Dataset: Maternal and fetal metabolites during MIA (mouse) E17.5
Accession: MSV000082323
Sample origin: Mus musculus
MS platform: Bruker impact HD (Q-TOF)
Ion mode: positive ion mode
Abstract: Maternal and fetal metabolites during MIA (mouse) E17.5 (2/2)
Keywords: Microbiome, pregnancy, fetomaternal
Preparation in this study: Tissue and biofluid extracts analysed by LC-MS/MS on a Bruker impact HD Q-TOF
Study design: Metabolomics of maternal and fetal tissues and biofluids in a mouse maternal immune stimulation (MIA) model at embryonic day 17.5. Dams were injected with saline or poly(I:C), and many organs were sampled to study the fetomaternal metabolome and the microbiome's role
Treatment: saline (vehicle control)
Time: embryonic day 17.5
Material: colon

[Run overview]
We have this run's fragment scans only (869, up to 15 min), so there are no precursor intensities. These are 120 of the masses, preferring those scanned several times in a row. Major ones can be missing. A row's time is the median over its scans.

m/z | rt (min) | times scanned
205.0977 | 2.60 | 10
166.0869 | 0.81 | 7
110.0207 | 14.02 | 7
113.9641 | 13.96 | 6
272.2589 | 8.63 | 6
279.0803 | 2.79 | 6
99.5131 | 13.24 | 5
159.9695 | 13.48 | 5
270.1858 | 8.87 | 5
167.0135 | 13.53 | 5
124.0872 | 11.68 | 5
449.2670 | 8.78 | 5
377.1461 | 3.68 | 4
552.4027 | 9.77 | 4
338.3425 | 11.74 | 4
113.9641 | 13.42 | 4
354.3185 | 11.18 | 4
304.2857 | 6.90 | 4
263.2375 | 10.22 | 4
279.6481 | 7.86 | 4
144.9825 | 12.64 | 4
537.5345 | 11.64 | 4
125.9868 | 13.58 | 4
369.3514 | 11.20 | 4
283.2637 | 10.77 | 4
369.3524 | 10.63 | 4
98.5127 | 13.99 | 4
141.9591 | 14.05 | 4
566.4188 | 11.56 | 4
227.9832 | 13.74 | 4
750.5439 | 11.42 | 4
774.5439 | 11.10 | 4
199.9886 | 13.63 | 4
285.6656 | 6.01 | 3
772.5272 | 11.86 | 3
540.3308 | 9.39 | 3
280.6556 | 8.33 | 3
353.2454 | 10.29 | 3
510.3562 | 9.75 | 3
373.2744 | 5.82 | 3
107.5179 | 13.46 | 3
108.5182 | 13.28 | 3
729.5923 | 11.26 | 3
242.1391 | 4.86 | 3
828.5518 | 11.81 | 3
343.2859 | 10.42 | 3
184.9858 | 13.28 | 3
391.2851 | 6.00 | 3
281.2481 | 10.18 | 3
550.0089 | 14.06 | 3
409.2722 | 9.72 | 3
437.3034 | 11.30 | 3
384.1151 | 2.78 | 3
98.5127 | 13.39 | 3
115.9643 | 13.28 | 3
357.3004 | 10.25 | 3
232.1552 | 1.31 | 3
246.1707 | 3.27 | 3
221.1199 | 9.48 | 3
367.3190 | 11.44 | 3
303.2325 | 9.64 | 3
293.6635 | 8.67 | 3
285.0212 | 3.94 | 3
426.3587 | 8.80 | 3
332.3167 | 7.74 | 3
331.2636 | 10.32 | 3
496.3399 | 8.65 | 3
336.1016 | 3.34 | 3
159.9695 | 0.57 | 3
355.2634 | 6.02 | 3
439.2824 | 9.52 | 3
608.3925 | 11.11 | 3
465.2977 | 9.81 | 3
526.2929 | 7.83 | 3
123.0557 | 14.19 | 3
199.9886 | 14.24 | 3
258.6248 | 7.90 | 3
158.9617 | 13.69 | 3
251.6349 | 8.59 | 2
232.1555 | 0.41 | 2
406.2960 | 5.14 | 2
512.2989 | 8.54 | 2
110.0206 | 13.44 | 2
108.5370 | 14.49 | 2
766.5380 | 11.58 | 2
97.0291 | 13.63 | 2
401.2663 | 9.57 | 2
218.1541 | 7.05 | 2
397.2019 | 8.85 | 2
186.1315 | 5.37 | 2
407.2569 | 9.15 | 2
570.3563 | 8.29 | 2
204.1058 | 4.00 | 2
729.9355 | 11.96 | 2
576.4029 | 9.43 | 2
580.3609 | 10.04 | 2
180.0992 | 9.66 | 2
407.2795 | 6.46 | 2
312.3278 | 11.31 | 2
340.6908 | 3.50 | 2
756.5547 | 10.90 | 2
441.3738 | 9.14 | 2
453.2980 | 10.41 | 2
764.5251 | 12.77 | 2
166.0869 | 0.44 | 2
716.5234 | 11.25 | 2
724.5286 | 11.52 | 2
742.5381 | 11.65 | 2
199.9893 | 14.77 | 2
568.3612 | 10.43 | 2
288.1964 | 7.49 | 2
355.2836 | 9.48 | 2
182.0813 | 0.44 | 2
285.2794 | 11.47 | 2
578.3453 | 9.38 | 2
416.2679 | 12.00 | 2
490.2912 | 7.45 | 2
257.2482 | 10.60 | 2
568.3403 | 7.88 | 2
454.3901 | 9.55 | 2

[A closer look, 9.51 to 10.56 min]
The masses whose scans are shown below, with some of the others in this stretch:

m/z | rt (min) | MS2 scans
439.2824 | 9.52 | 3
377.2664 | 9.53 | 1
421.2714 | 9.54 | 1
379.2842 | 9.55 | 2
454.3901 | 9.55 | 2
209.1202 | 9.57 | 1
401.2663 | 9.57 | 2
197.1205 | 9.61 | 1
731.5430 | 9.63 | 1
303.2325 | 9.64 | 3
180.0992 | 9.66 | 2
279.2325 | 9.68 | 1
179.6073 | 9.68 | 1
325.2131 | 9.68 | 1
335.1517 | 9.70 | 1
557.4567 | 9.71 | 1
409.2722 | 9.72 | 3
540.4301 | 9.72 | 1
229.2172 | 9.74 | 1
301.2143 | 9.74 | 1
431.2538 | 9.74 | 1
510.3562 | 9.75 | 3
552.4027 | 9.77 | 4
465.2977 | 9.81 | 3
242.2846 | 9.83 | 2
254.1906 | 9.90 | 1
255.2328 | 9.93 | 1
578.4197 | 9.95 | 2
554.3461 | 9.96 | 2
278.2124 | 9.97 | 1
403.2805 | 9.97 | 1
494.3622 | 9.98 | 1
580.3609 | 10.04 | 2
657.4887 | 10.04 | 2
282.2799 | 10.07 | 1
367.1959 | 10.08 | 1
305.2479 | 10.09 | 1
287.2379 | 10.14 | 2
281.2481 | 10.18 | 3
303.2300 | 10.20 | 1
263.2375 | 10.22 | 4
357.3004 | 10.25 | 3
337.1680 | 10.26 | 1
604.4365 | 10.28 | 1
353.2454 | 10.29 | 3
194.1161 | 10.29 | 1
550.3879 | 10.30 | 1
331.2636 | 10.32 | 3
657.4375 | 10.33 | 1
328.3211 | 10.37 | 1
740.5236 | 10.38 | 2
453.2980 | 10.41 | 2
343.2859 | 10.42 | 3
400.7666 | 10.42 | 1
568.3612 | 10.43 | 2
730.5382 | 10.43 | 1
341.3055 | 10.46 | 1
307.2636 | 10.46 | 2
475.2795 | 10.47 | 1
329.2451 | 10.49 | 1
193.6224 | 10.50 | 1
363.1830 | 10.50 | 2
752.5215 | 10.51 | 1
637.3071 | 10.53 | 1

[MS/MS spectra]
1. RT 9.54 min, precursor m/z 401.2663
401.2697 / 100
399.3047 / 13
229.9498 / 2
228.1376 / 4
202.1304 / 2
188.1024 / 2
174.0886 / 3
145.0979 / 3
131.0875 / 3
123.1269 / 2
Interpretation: Ion formula probably C23H38NaO4+.

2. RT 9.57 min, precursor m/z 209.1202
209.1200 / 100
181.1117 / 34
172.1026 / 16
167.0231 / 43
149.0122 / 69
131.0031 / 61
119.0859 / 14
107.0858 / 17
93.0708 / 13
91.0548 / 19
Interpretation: No confident formula. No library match.

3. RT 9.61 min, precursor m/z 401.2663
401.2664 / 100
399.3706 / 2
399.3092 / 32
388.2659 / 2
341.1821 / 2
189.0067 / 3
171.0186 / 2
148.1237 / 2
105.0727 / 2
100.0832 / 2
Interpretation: The ion is C23H38NaO4+. This ion alone may not settle the call.

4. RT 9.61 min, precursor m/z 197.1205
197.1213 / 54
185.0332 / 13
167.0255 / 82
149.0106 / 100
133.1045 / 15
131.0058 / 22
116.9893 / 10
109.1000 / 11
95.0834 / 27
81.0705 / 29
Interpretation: Neutral losses: CH2O2 + H2O to 133.1045. No confident formula. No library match.

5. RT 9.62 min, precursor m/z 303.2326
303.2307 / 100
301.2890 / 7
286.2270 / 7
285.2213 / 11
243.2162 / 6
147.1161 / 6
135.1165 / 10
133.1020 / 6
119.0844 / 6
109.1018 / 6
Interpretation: Low-mass fragments fit 133.1020 C10H13+, 109.1018 C8H13+. No confident formula. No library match.

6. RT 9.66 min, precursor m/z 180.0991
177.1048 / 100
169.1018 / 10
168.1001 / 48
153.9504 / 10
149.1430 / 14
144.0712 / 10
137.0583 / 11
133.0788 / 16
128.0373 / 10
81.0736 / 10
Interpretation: No confident formula. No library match.

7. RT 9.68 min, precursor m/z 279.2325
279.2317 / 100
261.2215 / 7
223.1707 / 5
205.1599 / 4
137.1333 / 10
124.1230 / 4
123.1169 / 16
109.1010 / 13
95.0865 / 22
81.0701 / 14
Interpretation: Probably FA 18:3, C18H30O2, as [M+H]+. (p = 0.79).
Peaks:
81.0701 = C6H9+
95.0865 = C7H11+
109.1010 = C8H13+
123.1169 = C9H15+
137.1333 = C10H17+
205.1599 = C14H21O+ loss of C4H10O
223.1707 = C14H23O2+ loss of C4H8
261.2215 = C18H29O+ loss of H2O
279.2317 = C18H31O2+ precursor

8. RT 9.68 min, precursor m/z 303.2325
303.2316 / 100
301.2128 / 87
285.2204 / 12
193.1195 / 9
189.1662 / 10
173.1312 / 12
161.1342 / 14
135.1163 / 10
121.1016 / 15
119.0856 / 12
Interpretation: The ion is C20H31O2+.

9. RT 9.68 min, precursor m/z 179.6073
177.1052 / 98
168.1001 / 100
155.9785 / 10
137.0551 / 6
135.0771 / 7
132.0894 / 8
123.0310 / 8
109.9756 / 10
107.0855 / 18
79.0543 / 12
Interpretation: No confident formula. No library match.

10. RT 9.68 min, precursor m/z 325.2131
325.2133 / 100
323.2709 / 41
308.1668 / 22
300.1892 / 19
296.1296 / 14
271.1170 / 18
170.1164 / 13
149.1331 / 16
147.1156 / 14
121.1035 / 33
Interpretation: The ion is C20H30NaO2+. This ion alone may not settle the call. Much of the strong signal is not assigned to this ion.

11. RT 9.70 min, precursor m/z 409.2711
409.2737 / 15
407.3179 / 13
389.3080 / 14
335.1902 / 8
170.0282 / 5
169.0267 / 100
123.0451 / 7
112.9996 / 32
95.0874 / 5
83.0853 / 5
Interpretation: Low-mass fragments fit 123.0451 C7H7O2+. Tentative formulas, best first: C20H42O6P+ 0.28. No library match.

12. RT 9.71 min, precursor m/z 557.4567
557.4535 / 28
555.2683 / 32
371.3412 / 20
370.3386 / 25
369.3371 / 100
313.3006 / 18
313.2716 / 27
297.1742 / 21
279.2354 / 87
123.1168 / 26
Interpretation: Appears at about the same time as scan 7, and together they fit one molecule, C18H30O2, as [M+H]+ there and [2M+H]+ here. So this ion is probably C36H61O4+.

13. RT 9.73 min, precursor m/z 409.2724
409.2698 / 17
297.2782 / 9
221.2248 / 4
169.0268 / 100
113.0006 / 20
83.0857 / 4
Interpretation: Ion formula probably C20H42O6P+. (p = 0.58).
Peaks:
83.0857 = C6H11+
113.0006 = CH6O4P+
169.0268 = C4H10O5P+
409.2698 = C20H42O6P+ precursor
Possible structures for C20H41O6P [M+H]+ (probability):
CCCCCCCCCCCCCCCC1OCC(COP(=O)(O)OC)O1 (in silico) (0.16)
not listed (0.84)

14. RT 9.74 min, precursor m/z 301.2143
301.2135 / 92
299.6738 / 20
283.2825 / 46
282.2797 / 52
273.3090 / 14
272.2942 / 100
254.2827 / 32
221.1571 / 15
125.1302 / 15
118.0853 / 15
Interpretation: Comes out with scan 7, and together they fit one molecule, C18H30O2, as [M+H]+ there and [M+Na]+ here. That would make the ion C18H30NaO2+.

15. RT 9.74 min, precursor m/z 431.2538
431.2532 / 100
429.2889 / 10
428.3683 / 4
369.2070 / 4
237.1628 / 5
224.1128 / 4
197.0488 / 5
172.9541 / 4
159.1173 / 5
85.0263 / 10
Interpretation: Low-mass fragments fit 159.1173 C12H15+. No confident formula. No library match.

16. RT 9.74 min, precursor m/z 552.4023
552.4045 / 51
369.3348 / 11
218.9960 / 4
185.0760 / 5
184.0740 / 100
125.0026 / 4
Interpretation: C28H59NO7P+; most likely C28H58NO7P as [M+H]+. No structure assigned. (p = 0.98). Class: Glycerophospholipids.
Peaks:
184.0740 = C5H15NO4P+
552.4045 = C28H59NO7P+ precursor
Possible structures for C28H58NO7P [M+H]+ (probability):
CCCCCCCCCCCCCCCCOC(C)(C)C(COP(=O)([O-])OCC[N+](C)(C)C)OC(C)=O (0.11)
not listed (0.89)

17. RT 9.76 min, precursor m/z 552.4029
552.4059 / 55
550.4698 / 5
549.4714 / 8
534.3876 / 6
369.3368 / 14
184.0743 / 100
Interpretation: A weak lead: LPC 20:0 or its isomer PC O-20:0, C28H58NO7P, [M+H]+. (p = 0.59).
Peaks:
184.0743 = C5H15NO4P+
369.3368 = C23H45O3+
552.4059 = C28H59NO7P+ precursor

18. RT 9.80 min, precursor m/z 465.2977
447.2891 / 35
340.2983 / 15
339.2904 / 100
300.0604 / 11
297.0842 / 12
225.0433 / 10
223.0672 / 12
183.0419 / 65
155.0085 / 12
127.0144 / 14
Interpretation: Ion formula probably C23H46O7P+. (p = 0.57).
Peaks:
183.0419 = C5H12O5P+
339.2904 = C21H39O3+
447.2891 = C23H44O6P+ loss of H2O

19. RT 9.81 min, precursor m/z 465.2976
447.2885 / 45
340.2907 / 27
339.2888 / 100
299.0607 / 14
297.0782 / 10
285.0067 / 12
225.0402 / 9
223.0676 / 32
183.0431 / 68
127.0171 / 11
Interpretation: C23H46O7P+; most likely C23H45O7P as [M+H]+. No structure assigned.

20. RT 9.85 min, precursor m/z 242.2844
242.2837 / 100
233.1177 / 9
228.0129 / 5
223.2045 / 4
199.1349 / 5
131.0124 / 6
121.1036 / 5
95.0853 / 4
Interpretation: Ion formula probably C16H36N+.

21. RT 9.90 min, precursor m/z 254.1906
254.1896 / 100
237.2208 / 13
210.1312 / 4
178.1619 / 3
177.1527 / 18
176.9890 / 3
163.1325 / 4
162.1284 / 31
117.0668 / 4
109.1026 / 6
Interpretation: Low-mass fragments fit 162.1284 C11H16N+. No confident formula. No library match.

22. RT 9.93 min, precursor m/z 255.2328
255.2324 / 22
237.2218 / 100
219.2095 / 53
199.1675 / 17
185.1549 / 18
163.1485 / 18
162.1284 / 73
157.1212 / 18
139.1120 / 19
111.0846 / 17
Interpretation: The ion is C16H31O2+. This scan alone may not settle the call.

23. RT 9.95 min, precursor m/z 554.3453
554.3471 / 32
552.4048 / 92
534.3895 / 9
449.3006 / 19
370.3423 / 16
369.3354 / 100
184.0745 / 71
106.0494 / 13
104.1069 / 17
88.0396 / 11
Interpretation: The ion is C26H53NO9P+. This scan alone may not settle the call.

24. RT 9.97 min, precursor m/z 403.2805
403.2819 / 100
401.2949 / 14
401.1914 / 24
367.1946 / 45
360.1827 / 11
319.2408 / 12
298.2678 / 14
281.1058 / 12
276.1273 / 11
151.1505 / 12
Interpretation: Ion formula probably C23H40NaO4+. This ion alone may not settle the call. Much of the strong signal is not assigned to this ion.

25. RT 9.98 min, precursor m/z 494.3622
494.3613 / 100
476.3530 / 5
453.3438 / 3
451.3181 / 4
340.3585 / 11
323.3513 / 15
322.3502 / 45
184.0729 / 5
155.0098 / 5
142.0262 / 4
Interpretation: The ion is C25H53NO6P+. This scan alone may not settle the call.

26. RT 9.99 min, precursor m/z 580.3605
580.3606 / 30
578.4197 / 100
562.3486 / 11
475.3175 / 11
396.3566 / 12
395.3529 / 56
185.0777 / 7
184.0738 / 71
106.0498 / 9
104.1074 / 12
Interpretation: The ion is C28H55NO9P+. (p = 0.96). Class: Glycerophospholipids.
Peaks:
104.1074 = C5H14NO+
106.0498 = C3H8NO3+
184.0738 = C5H15NO4P+
395.3529 = C25H47O3+
580.3606 = C28H55NO9P+ precursor

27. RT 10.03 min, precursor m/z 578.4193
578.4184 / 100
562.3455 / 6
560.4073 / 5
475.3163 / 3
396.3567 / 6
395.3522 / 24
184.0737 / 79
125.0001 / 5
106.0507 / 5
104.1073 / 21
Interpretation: Lipid: LPC 22:1 (C30H60NO7P, [M+H]+).
Peaks:
104.1073 = C5H14NO+
106.0507 = C3H8NO3+
125.0001 = C2H6O4P+
184.0737 = C5H15NO4P+
395.3522 = C25H47O3+
560.4073 = C30H59NO6P+ loss of H2O
578.4184 = C30H61NO7P+ precursor

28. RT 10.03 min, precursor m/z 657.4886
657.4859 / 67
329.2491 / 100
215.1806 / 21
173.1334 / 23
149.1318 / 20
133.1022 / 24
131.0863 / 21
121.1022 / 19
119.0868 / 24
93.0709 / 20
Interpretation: The ion at 329.2491 would be the monomer if this is a proton-bound dimer. Low-mass fragments fit 173.1334 C13H17+, 133.1022 C10H13+, 131.0863 C10H11+, 121.1022 C9H13+, 93.0709 C7H9+. No confident formula. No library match.

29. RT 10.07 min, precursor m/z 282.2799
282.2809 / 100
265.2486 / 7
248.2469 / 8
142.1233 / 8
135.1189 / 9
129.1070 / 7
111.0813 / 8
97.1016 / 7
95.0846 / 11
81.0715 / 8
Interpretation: The ion is C18H36NO+.

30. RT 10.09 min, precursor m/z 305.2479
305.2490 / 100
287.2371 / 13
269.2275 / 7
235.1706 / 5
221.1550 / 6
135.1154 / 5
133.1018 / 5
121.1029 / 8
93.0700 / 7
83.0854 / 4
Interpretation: The ion is C20H33O2+. (p = 1.00).
Peaks:
83.0854 = C6H11+
93.0700 = C7H9+
133.1018 = C10H13+
221.1550 = C14H21O2+ loss of C6H12
235.1706 = C15H23O2+ loss of C5H10
269.2275 = C20H29+ loss of 2 H2O
287.2371 = C20H31O+ loss of H2O
305.2490 = C20H33O2+ precursor

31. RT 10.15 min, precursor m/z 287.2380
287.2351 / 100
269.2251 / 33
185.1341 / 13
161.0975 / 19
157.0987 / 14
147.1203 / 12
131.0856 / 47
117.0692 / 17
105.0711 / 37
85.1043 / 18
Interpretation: Low-mass fragments fit 131.0856 C10H11+. No confident formula. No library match.

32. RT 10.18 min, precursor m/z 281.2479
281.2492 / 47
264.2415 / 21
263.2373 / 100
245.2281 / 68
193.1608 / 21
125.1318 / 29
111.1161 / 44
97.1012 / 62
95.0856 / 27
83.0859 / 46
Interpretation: The ion is C18H33O2+. This scan alone may not settle the call. (p = 0.98).
Peaks:
83.0859 = C6H11+
95.0856 = C7H11+
97.1012 = C7H13+
245.2281 = C18H29+ loss of 2 H2O
263.2373 = C18H31O+ loss of H2O
281.2492 = C18H33O2+ precursor

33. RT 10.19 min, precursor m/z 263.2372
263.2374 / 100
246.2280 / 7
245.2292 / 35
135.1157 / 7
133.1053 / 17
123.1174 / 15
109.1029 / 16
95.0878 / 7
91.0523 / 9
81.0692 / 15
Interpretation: The ion is C18H31O+. This scan alone may not settle the call.

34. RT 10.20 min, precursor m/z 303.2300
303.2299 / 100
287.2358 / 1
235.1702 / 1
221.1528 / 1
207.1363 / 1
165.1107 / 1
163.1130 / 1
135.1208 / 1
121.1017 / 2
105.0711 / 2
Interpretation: Ion formula probably C18H32NaO2+.

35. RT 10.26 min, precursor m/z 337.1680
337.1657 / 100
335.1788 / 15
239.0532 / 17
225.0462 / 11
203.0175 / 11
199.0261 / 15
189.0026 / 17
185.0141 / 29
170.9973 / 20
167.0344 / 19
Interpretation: No confident formula. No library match.

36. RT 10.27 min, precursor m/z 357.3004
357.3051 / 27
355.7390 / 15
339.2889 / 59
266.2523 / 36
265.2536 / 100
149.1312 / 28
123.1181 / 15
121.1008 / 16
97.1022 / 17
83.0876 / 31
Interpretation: A weak lead: MG 18:1, C21H40O4, [M+H]+.

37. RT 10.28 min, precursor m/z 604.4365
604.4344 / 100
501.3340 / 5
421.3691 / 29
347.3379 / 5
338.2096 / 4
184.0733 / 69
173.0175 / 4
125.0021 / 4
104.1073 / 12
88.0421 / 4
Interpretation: lysophosphatidylcholine; LPC 24:2; C32H62NO7P; [M+H]+.
Peaks:
104.1073 = C5H14NO+
184.0733 = C5H15NO4P+
338.2096 = C15H33NO5P+
421.3691 = C27H49O3+
501.3340 = C27H50O6P+
604.4344 = C32H63NO7P+ precursor

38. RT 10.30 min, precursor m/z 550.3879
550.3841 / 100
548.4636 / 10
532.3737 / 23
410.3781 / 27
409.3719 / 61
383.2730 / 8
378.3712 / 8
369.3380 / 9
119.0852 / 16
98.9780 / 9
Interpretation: Level 4: C28H57NO7P+.
Peaks:
119.0852 = C9H11+
369.3380 = C23H45O3+
550.3841 = C28H57NO7P+ precursor

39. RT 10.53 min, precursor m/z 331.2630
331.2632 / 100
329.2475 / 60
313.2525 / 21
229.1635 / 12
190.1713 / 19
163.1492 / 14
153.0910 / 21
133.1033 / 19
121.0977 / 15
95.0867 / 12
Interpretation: The ion is C22H35O2+.

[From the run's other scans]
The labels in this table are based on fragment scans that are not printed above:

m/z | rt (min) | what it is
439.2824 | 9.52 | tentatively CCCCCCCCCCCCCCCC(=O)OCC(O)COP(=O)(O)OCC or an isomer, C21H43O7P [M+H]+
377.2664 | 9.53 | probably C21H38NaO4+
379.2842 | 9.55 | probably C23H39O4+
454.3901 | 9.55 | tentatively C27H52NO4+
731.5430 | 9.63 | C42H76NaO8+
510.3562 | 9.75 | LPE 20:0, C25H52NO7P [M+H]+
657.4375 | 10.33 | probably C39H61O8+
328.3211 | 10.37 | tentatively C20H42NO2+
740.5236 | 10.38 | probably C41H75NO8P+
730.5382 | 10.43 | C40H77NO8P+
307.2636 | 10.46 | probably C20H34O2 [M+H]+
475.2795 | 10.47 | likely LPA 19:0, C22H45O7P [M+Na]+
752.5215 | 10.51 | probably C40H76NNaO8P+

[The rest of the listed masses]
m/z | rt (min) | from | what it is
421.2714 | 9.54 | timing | probably [M+H-H2O]+ of the molecule that gives 439.2824 (tentatively CCCCCCCCCCCCCCCC(=O)OCC(O)COP(=O)(O)OCC or an isomer)
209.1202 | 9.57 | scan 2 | not assigned
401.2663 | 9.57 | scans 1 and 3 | tentatively C23H38NaO4+
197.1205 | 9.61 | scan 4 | not assigned
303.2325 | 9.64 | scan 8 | probably C20H31O2+
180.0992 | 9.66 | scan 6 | not assigned
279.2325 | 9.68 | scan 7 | likely FA 18:3, C18H30O2 [M+H]+
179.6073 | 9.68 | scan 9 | not assigned
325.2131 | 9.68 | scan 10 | probably C20H30NaO2+ (the spectrum may be mixed)
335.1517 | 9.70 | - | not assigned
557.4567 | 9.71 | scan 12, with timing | probably [2M+H]+ of the molecule that gives 279.2325 (likely FA 18:3)
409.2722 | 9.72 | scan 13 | tentatively C20H42O6P+
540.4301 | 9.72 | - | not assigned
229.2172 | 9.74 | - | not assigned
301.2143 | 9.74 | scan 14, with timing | probably [M+Na]+ of the molecule that gives 279.2325 (likely FA 18:3)
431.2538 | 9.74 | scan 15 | not assigned
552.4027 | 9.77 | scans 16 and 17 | tentatively LPC 20:0 or its isomer PC O-20:0, C28H58NO7P [M+H]+, often an added standard
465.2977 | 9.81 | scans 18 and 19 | probably C23H45O7P [M+H]+
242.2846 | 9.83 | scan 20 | tentatively C16H36N+
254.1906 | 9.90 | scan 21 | not assigned
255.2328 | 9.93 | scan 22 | probably C16H31O2+
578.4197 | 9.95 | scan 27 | LPC 22:1, C30H60NO7P [M+H]+
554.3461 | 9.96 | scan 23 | probably C26H53NO9P+
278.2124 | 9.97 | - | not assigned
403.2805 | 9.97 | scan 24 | tentatively C23H40NaO4+ (the spectrum may be mixed)
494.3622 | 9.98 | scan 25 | probably C25H53NO6P+
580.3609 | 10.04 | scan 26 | C28H55NO9P+
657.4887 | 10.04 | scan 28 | not assigned
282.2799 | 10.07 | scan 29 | probably C18H36NO+
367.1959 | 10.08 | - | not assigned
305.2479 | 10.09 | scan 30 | C20H33O2+
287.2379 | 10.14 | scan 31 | not assigned
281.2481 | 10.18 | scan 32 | probably C18H33O2+
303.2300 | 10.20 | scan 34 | tentatively C18H32NaO2+
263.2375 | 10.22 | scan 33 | probably C18H31O+
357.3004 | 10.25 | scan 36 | tentatively MG 18:1, C21H40O4 [M+H]+
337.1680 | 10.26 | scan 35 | not assigned
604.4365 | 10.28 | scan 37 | LPC 24:2, C32H62NO7P [M+H]+
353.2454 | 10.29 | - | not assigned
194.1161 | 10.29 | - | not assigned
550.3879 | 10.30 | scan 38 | C28H57NO7P+
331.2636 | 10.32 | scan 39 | probably C22H35O2+
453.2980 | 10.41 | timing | probably [M+H]+ of the molecule that gives 475.2795 (likely LPA 19:0)
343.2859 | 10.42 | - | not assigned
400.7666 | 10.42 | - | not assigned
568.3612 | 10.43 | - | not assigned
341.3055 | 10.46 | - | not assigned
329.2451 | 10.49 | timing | probably [M+Na]+ of the molecule that gives 307.2636 (C20H34O2)
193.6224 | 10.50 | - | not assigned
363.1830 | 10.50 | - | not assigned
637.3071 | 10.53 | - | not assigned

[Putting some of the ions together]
- At 9.52 min, 2 masses probably come from one molecule, tentatively CCCCCCCCCCCCCCCC(=O)OCC(O)COP(=O)(O)OCC or an isomer (C21H43O7P): 439.2824 [M+H]+ and 421.2714 [M+H-H2O]+.
- At 9.68 min, 3 masses probably come from one molecule, likely FA 18:3 (C18H30O2): 279.2325 [M+H]+, 301.2143 [M+Na]+ and 557.4567 [2M+H]+.
- At 10.46 min, 2 masses probably come from one molecule, C20H34O2: 307.2636 [M+H]+ and 329.2451 [M+Na]+.
- At 10.47 min, 2 masses probably come from one molecule, likely LPA 19:0 (C22H45O7P): 475.2795 [M+Na]+ and 453.2980 [M+H]+.